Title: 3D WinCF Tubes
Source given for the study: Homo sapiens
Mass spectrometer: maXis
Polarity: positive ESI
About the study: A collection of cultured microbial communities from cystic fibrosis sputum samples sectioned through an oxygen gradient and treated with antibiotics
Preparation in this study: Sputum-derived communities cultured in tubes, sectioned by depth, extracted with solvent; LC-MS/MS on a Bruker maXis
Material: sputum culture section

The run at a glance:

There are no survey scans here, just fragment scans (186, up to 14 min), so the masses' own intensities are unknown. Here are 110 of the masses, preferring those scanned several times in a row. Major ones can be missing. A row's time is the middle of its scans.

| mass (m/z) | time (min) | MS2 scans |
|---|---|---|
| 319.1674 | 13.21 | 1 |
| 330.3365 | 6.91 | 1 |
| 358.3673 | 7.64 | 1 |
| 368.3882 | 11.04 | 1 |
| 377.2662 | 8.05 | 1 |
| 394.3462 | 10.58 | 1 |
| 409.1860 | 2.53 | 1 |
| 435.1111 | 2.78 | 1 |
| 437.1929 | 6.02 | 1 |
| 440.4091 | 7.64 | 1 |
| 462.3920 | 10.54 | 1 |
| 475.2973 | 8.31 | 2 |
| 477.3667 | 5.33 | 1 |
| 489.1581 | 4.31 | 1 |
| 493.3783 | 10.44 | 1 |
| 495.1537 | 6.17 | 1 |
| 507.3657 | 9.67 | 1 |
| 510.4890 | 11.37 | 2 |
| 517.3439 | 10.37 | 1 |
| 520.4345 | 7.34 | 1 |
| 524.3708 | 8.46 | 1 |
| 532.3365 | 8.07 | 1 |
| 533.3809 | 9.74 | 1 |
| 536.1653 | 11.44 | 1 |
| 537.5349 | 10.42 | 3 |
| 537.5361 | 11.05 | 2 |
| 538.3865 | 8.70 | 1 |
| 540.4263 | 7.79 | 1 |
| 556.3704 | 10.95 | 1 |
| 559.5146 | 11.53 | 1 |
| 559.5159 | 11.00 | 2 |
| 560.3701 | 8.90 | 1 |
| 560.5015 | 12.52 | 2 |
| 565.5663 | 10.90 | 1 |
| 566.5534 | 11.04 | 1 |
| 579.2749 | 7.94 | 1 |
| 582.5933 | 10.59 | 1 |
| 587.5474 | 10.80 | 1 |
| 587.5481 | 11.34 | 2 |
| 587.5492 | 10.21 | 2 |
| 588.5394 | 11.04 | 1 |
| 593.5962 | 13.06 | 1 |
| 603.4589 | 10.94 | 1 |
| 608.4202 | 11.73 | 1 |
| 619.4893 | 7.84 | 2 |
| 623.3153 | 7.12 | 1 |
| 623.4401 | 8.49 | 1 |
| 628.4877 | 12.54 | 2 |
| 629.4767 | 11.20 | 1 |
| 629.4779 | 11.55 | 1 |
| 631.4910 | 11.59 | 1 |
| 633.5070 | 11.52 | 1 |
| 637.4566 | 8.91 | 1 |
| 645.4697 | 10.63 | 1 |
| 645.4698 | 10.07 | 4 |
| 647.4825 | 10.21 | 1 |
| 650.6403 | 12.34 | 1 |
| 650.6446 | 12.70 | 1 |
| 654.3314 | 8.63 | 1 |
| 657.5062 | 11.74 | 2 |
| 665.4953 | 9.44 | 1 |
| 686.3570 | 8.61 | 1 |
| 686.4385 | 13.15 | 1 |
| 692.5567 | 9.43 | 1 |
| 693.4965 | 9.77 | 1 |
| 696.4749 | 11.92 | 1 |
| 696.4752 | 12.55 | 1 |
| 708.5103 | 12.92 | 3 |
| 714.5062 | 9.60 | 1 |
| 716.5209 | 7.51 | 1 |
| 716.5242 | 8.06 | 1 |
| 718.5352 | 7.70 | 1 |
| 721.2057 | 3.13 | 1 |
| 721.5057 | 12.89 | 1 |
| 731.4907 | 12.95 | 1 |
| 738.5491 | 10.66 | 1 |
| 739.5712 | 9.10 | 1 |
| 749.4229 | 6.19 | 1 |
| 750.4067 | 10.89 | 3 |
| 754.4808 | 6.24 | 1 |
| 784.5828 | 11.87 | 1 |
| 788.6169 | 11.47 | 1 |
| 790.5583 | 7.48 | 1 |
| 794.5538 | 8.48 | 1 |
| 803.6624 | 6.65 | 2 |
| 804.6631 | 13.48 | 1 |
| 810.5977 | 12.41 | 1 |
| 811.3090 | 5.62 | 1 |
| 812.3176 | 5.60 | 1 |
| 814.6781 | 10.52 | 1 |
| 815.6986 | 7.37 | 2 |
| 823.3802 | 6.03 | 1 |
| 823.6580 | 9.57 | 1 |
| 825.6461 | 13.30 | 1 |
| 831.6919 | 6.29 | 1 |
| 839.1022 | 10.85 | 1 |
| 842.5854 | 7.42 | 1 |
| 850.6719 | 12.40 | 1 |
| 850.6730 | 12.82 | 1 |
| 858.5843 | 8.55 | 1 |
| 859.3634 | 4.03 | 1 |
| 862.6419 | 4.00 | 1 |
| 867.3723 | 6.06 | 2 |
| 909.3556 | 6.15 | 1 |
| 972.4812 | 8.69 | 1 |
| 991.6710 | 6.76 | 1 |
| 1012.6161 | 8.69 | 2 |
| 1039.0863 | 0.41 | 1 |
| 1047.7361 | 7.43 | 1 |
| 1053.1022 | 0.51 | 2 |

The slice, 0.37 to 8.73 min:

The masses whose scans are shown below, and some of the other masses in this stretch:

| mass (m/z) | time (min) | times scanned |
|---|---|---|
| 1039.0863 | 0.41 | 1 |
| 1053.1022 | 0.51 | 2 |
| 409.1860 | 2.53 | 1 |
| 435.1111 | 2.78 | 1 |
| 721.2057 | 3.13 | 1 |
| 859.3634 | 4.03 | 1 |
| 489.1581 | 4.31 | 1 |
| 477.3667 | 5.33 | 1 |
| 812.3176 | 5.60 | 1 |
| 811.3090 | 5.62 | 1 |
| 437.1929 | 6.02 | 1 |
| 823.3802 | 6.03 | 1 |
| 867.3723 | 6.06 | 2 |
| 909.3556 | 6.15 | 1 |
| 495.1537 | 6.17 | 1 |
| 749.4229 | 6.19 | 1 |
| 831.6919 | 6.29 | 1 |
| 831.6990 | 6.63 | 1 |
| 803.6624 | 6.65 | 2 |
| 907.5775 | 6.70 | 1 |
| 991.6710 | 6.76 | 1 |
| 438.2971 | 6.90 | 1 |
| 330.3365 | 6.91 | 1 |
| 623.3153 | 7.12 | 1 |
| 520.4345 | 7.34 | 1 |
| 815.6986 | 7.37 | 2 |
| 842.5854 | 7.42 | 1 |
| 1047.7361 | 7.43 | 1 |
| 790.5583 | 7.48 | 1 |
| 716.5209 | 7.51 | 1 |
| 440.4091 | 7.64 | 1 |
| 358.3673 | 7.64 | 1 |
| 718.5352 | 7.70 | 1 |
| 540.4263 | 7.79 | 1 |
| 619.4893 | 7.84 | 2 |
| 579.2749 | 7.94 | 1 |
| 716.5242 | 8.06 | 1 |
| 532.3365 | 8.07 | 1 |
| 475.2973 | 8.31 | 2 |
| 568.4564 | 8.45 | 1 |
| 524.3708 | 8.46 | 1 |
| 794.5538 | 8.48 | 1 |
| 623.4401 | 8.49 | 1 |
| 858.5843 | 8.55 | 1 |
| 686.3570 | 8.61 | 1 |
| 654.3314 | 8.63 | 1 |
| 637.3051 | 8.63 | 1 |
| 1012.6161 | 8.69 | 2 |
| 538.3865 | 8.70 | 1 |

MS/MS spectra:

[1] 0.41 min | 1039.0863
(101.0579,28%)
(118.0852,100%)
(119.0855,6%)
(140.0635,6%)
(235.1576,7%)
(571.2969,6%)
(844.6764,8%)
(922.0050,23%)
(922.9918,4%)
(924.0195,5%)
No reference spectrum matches. No confident formula. By mass alone: 119.0855 C9H11+, 118.0852 C5H12NO2+.

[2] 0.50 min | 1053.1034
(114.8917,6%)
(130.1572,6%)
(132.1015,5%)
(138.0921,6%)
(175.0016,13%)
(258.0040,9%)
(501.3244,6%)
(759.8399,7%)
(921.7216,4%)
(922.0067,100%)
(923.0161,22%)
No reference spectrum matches. No confident formula. By mass alone: 138.0921 C8H12NO+, 130.1572 C8H20N+.

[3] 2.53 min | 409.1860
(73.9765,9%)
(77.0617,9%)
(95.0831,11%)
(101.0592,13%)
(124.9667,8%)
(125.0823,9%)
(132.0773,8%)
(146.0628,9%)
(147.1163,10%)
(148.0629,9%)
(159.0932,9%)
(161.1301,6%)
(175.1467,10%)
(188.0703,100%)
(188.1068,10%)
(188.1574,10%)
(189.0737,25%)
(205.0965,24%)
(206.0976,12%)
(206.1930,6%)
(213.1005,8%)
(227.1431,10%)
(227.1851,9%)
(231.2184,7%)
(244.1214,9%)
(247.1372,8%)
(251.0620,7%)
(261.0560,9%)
Ion formula probably C22H25N4O4+. (p = 0.57).
Assigned peaks: m/z 227.1431 C16H19O+ loss of C6H6N4O3; m/z 213.1005 C13H13N2O+ loss of C9H12N2O3; m/z 205.0965 C11H13N2O2+; m/z 188.1068 C12H14NO+; m/z 188.0703 C11H10NO2+; m/z 175.1467 C13H19+; m/z 147.1163 C11H15+; m/z 132.0773 C4H10N3O2+; m/z 125.0823 C5H9N4+; m/z 101.0592 C5H9O2+

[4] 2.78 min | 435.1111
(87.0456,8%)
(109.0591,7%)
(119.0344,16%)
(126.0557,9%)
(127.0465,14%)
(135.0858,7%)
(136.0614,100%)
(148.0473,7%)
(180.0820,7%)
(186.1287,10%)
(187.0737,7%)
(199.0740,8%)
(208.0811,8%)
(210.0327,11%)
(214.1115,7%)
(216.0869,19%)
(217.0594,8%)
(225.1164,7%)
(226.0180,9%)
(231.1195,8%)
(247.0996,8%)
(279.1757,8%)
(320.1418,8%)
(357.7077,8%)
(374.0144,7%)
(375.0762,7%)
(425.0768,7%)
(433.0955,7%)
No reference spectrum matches. No confident formula. By mass alone: 126.0557 C6H8NO2+.

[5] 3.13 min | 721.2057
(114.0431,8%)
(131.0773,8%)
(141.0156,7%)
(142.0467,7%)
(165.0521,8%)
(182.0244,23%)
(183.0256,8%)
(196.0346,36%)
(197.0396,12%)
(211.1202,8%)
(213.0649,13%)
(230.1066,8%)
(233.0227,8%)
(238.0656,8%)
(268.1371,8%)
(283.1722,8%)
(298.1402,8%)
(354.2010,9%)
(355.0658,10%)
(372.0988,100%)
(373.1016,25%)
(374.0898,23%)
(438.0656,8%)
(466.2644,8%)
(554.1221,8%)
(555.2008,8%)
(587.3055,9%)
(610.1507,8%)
Ion formula probably C32H38N6NaO8S2+. This scan alone may not settle the call. (p = 0.72).
Assigned peaks: m/z 230.1066 C8H16N5OS+

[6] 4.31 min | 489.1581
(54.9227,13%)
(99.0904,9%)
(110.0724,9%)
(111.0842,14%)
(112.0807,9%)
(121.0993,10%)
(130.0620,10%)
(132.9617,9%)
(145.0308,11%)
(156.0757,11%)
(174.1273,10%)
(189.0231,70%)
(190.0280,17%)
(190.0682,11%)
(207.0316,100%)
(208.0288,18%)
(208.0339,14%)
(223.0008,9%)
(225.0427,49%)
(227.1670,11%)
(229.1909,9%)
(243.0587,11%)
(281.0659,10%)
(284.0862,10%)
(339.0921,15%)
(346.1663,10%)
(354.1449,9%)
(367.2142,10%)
Reads as siloxane background ion. This scan alone may not settle the call. (p = 0.93)

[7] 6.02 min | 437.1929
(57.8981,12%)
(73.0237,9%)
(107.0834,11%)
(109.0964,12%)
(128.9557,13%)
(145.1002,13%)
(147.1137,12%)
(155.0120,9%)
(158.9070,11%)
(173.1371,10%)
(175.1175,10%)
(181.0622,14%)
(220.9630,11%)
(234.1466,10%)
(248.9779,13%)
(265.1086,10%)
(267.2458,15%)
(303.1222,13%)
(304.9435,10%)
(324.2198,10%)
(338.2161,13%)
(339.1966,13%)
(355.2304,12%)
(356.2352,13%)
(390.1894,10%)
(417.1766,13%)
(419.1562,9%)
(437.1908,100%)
Ion formula probably C24H30NaO6+. This scan alone may not settle the call.

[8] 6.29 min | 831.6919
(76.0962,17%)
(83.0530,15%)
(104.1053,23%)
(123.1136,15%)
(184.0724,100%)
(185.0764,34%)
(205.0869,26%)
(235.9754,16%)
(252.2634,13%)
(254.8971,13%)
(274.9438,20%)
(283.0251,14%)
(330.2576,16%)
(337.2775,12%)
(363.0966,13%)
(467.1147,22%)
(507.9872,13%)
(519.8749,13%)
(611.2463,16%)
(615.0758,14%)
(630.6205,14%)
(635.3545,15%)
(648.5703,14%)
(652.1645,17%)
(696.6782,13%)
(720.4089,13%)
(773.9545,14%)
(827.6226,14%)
A weak lead: SM 42:1;O3, C47H95N2O7P, [M+H]+.

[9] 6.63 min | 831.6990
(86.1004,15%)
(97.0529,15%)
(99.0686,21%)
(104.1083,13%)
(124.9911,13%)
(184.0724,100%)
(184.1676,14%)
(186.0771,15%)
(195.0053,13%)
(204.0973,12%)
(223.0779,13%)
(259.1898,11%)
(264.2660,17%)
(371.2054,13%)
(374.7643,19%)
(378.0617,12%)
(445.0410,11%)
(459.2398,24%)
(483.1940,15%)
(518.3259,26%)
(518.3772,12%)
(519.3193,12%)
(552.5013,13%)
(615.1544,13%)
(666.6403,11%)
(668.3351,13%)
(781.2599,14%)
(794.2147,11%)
Ion formula probably C47H96N2O7P+. This scan alone may not settle the call.

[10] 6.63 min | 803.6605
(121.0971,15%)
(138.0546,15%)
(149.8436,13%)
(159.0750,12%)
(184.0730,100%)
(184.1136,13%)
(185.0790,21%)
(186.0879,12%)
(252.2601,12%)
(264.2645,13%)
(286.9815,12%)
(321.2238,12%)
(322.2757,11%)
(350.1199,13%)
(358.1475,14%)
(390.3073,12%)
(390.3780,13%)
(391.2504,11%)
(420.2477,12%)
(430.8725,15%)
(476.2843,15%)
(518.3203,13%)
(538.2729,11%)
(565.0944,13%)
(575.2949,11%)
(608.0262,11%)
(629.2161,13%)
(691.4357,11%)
Ion formula probably C45H92N2O7P+. This scan alone may not settle the call.

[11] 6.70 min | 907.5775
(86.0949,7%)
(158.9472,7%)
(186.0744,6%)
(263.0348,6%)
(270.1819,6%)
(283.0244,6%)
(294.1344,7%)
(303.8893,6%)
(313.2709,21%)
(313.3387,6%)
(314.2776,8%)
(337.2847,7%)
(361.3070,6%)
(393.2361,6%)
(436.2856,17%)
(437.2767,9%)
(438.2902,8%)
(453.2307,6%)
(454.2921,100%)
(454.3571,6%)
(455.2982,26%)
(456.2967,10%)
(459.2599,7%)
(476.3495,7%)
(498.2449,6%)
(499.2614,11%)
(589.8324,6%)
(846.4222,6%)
Ion formula probably C42H89N2O14P2+. (p = 0.74).
Assigned peaks: m/z 313.2709 C19H37O3+; m/z 294.1344 C15H20NO5+; m/z 270.1819 C11H29NO4P+; m/z 186.0744 C8H12NO4+; m/z 158.9472 C4O5P+; m/z 86.0949 C5H12N+

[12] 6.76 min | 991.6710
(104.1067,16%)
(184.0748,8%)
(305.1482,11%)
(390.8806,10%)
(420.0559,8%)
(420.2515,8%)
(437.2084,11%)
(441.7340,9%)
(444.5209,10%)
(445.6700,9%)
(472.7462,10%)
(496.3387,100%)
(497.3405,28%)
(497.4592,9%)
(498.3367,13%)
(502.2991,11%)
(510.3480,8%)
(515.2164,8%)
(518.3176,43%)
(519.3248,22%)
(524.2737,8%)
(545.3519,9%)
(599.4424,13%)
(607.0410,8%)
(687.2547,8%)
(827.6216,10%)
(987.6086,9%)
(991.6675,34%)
Ion formula C48H101N2O14P2+; adduct and structure open. This scan alone may not settle the call. (p = 0.95).
Assigned peaks: m/z 991.6675 C48H101N2O14P2+ (precursor); m/z 104.1067 C5H14NO+

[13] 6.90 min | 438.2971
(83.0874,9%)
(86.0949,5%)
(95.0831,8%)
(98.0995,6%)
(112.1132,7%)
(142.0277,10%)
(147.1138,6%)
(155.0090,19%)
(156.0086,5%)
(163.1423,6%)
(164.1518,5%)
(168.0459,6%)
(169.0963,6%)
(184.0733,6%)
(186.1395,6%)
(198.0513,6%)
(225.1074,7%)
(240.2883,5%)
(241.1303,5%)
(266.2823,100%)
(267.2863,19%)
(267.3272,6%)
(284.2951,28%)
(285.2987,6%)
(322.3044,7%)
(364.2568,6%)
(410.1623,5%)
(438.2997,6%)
Likely the lipid LPE O-16:1 (C21H44NO6P, [M+H]+). (p = 0.74).
Assigned peaks: m/z 438.2997 C21H45NO6P+ (precursor); m/z 364.2568 C18H39NO4P+ loss of C3H6O2; m/z 284.2951 C18H38NO+ loss of C3H7O5P; m/z 266.2823 C18H36N+ loss of C3H9O6P; m/z 198.0513 C5H13NO5P+; m/z 155.0090 C3H8O5P+; m/z 86.0949 C5H12N+

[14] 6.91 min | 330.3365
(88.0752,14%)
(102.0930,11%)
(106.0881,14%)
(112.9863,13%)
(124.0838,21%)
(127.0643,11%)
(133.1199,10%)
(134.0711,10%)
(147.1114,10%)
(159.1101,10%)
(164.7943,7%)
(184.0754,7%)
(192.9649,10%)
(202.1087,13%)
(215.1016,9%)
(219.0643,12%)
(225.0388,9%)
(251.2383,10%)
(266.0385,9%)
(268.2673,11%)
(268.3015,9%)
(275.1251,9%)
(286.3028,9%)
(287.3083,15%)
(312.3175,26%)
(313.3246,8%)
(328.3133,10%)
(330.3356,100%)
Ion formula probably C20H44NO2+. Some main peaks are unassigned, so the spectrum may be mixed.

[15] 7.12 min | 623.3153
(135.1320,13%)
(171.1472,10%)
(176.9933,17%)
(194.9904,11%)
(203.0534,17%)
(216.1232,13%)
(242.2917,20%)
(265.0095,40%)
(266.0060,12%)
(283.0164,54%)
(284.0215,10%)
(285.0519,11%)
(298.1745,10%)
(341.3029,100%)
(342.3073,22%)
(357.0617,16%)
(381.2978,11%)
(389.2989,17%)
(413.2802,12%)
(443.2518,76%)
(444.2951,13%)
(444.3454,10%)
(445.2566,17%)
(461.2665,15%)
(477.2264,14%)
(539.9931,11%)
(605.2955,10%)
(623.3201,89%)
A weak lead: LPI 18:0, C27H53O12P, [M+Na]+. (p = 0.54).
Assigned peaks: m/z 623.3201 C27H53NaO12P+ (precursor); m/z 443.2518 C21H41NaO6P+ loss of C6H12O6; m/z 341.3029 C21H41O3+

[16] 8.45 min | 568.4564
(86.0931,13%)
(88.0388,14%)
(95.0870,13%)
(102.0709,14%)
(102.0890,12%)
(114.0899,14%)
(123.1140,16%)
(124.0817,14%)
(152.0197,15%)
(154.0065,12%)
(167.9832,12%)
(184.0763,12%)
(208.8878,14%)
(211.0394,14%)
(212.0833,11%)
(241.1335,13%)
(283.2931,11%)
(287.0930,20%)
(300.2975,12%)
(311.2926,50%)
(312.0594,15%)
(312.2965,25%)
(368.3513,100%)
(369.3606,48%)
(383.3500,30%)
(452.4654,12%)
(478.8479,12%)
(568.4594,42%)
Ion formula probably C33H62NO6+.

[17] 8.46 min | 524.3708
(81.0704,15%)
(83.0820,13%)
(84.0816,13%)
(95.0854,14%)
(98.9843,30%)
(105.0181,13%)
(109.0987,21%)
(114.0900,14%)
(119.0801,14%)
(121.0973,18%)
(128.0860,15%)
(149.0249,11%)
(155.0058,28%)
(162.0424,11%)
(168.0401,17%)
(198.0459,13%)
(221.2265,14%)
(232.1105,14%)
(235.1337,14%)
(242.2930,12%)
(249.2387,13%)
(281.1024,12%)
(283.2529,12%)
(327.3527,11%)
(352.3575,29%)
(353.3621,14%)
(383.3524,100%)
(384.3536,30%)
Ion formula probably C26H55NO7P+. (p = 0.85). Likely class: Glycerophospholipids.
Assigned peaks: m/z 383.3524 C24H47O3+ loss of C2H8NO4P; m/z 352.3575 C23H46NO+ loss of C3H9O6P; m/z 235.1337 C14H19O3+; m/z 221.2265 C16H29+; m/z 168.0401 C4H11NO4P+; m/z 114.0900 C6H12NO+; m/z 105.0181 C3H5O4+; m/z 98.9843 H4O4P+; m/z 95.0854 C7H11+; m/z 84.0816 C5H10N+; m/z 81.0704 C6H9+

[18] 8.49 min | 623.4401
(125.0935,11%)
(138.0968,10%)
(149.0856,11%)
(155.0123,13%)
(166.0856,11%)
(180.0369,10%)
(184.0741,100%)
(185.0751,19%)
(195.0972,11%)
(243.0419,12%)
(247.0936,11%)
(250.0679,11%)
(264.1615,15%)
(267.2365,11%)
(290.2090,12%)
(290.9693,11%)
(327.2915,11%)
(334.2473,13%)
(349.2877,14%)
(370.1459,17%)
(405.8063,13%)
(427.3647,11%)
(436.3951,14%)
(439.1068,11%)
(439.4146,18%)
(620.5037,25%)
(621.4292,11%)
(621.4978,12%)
A weak lead: PC 23:1, C31H60NO8P, [M+NH4]+. This scan alone may not settle the call. (p = 0.68).
Assigned peaks: m/z 349.2877 C19H42O3P+; m/z 334.2473 C17H37NO3P+; m/z 290.2090 C18H28NO2+; m/z 250.0679 C5H17NO8P+; m/z 195.0972 C6H15N2O5+; m/z 166.0856 C9H12NO2+

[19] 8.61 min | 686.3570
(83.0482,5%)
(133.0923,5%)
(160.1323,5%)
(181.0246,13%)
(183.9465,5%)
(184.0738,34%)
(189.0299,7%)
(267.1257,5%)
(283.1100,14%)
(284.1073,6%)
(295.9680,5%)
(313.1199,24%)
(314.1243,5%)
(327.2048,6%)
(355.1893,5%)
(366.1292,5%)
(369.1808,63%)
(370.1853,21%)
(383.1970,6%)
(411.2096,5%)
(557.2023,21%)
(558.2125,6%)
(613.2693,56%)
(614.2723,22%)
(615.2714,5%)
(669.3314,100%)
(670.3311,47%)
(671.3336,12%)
Ion formula probably C34H58NO9P2+. (p = 0.80).
Assigned peaks: m/z 669.3314 C34H55O9P2+ loss of NH3; m/z 613.2693 C30H47O9P2+ loss of C4H11N; m/z 557.2023 C26H39O9P2+ loss of C8H19N; m/z 383.1970 C20H32O5P+; m/z 327.2048 C18H32O3P+; m/z 284.1073 C20H14NO+; m/z 267.1257 C11H25O3P2+; m/z 189.0299 C7H10O4P+; m/z 181.0246 C5H10O5P+; m/z 160.1323 C8H18NO2+; m/z 83.0482 C5H7O+

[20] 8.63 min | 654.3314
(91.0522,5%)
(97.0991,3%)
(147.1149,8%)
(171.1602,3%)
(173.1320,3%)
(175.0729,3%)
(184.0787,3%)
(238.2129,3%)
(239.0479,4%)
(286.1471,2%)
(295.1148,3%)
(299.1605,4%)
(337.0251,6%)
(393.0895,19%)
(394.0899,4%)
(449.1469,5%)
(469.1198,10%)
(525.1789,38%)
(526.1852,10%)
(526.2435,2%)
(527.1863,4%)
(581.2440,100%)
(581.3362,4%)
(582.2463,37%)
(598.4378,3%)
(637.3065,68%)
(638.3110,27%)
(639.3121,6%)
Ion formula probably C33H54NO8P2+. This spectrum alone may not be enough to confirm it. (p = 0.59).
Assigned peaks: m/z 637.3065 C33H51O8P2+ loss of NH3; m/z 581.2440 C29H43O8P2+ loss of C4H11N; m/z 525.1789 C25H35O8P2+ loss of C8H19N; m/z 469.1198 C21H27O8P2+ loss of C12H27N; m/z 449.1469 C19H31O8P2+; m/z 147.1149 C11H15+
Possible structures for C33H50O8P2 [M+NH4]+ (probability): CC(C)(C)c1ccc(OP2(=O)OCC3(CO2)COP(=O)(Oc2ccc(C(C)(C)C)cc2C(C)(C)C)OC3)c(C(C)(C)C)c1: 0.30; other: 0.70

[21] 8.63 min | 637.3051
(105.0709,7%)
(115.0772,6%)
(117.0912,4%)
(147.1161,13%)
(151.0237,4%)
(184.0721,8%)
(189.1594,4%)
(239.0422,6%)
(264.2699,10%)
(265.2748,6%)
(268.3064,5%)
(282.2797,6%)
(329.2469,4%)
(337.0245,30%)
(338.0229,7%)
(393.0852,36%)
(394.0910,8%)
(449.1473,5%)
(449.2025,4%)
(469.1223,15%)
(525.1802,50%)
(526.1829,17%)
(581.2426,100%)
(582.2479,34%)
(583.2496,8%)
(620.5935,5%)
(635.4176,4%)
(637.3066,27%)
Ion formula probably C33H51O8P2+. (p = 0.58).
Assigned peaks: m/z 637.3066 C33H51O8P2+ (precursor); m/z 581.2426 C29H43O8P2+ loss of C4H8; m/z 525.1802 C25H35O8P2+ loss of C8H16; m/z 449.2025 C24H35O4P2+ loss of C9H16O4; m/z 449.1473 C19H31O8P2+ loss of C14H20; m/z 393.0852 C15H23O8P2+; m/z 329.2469 C22H33O2+; m/z 239.0422 C4H17O7P2+; m/z 147.1161 C11H15+; m/z 117.0912 C6H13O2+
Possible structures for C33H50O8P2 [M+H]+ (probability): CC(C)(C)c1ccc(OP2(=O)OCC3(CO2)COP(=O)(Oc2ccc(C(C)(C)C)cc2C(C)(C)C)OC3)c(C(C)(C)C)c1: 0.47; other: 0.53

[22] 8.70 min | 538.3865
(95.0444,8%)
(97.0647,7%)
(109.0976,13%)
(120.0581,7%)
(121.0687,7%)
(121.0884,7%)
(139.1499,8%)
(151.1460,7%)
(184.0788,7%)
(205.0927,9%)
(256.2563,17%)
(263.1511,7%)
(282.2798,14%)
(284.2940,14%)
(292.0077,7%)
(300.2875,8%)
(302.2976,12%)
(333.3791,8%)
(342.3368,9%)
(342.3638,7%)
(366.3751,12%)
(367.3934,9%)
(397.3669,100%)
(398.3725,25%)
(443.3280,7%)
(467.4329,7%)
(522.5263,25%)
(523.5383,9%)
Ion formula probably C27H57NO7P+. (p = 0.81).
Assigned peaks: m/z 443.3280 C25H48O4P+; m/z 397.3669 C25H49O3+ loss of C2H8NO4P; m/z 367.3934 C25H51O+ loss of C2H6NO6P; m/z 342.3368 C21H44NO2+ loss of C6H13O5P; m/z 300.2875 C18H38NO2+; m/z 284.2940 C18H38NO+; m/z 282.2798 C18H36NO+; m/z 97.0647 C6H9O+

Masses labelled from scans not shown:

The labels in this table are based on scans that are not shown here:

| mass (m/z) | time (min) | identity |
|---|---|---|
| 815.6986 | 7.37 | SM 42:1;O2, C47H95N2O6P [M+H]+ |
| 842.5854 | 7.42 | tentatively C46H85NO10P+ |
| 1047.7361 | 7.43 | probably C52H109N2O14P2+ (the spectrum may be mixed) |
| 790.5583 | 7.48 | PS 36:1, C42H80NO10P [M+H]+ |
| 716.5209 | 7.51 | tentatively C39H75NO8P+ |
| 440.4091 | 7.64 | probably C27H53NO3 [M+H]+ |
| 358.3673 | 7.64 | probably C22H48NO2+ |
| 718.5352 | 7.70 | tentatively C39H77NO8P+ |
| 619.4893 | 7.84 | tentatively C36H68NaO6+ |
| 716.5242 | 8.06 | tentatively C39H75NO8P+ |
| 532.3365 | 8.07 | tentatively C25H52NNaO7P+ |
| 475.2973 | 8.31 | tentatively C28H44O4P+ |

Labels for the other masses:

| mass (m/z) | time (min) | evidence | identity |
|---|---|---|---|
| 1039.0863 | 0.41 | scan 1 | unlabelled |
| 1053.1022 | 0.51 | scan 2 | unlabelled |
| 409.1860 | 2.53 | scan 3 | tentatively C22H25N4O4+ |
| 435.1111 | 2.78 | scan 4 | unlabelled |
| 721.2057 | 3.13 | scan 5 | tentatively C32H38N6NaO8S2+ |
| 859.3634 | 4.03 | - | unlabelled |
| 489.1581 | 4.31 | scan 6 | probably a siloxane background ion |
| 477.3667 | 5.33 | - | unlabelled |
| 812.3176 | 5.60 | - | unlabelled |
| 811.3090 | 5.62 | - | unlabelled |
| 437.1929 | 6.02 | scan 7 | tentatively C24H30NaO6+ |
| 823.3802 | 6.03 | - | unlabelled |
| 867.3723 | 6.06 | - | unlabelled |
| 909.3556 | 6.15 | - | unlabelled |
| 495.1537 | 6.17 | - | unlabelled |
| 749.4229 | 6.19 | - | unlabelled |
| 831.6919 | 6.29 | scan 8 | tentatively SM 42:1;O3, C47H95N2O7P [M+H]+ |
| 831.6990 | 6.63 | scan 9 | tentatively C47H96N2O7P+ |
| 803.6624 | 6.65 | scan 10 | tentatively C45H92N2O7P+ |
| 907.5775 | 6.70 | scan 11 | tentatively C42H89N2O14P2+ |
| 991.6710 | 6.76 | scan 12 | probably C48H101N2O14P2+ |
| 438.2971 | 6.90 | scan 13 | likely LPE O-16:1, C21H44NO6P [M+H]+ |
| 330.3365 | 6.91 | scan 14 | tentatively C20H44NO2+ (the spectrum may be mixed) |
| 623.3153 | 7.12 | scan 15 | tentatively LPI 18:0, C27H53O12P [M+Na]+ |
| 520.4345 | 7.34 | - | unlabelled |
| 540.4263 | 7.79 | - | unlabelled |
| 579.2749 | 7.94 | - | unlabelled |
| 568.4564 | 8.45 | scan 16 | tentatively C33H62NO6+ |
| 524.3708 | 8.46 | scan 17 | tentatively C26H55NO7P+ |
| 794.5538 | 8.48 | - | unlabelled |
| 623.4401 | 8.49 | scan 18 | tentatively PC 23:1, C31H60NO8P [M+NH4]+ |
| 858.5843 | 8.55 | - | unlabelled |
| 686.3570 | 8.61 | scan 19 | tentatively C34H58NO9P2+ |
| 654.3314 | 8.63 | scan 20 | tentatively C33H54NO8P2+ |
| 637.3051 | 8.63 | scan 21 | tentatively C33H51O8P2+ |
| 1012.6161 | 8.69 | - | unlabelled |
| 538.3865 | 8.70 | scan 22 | tentatively C27H57NO7P+ |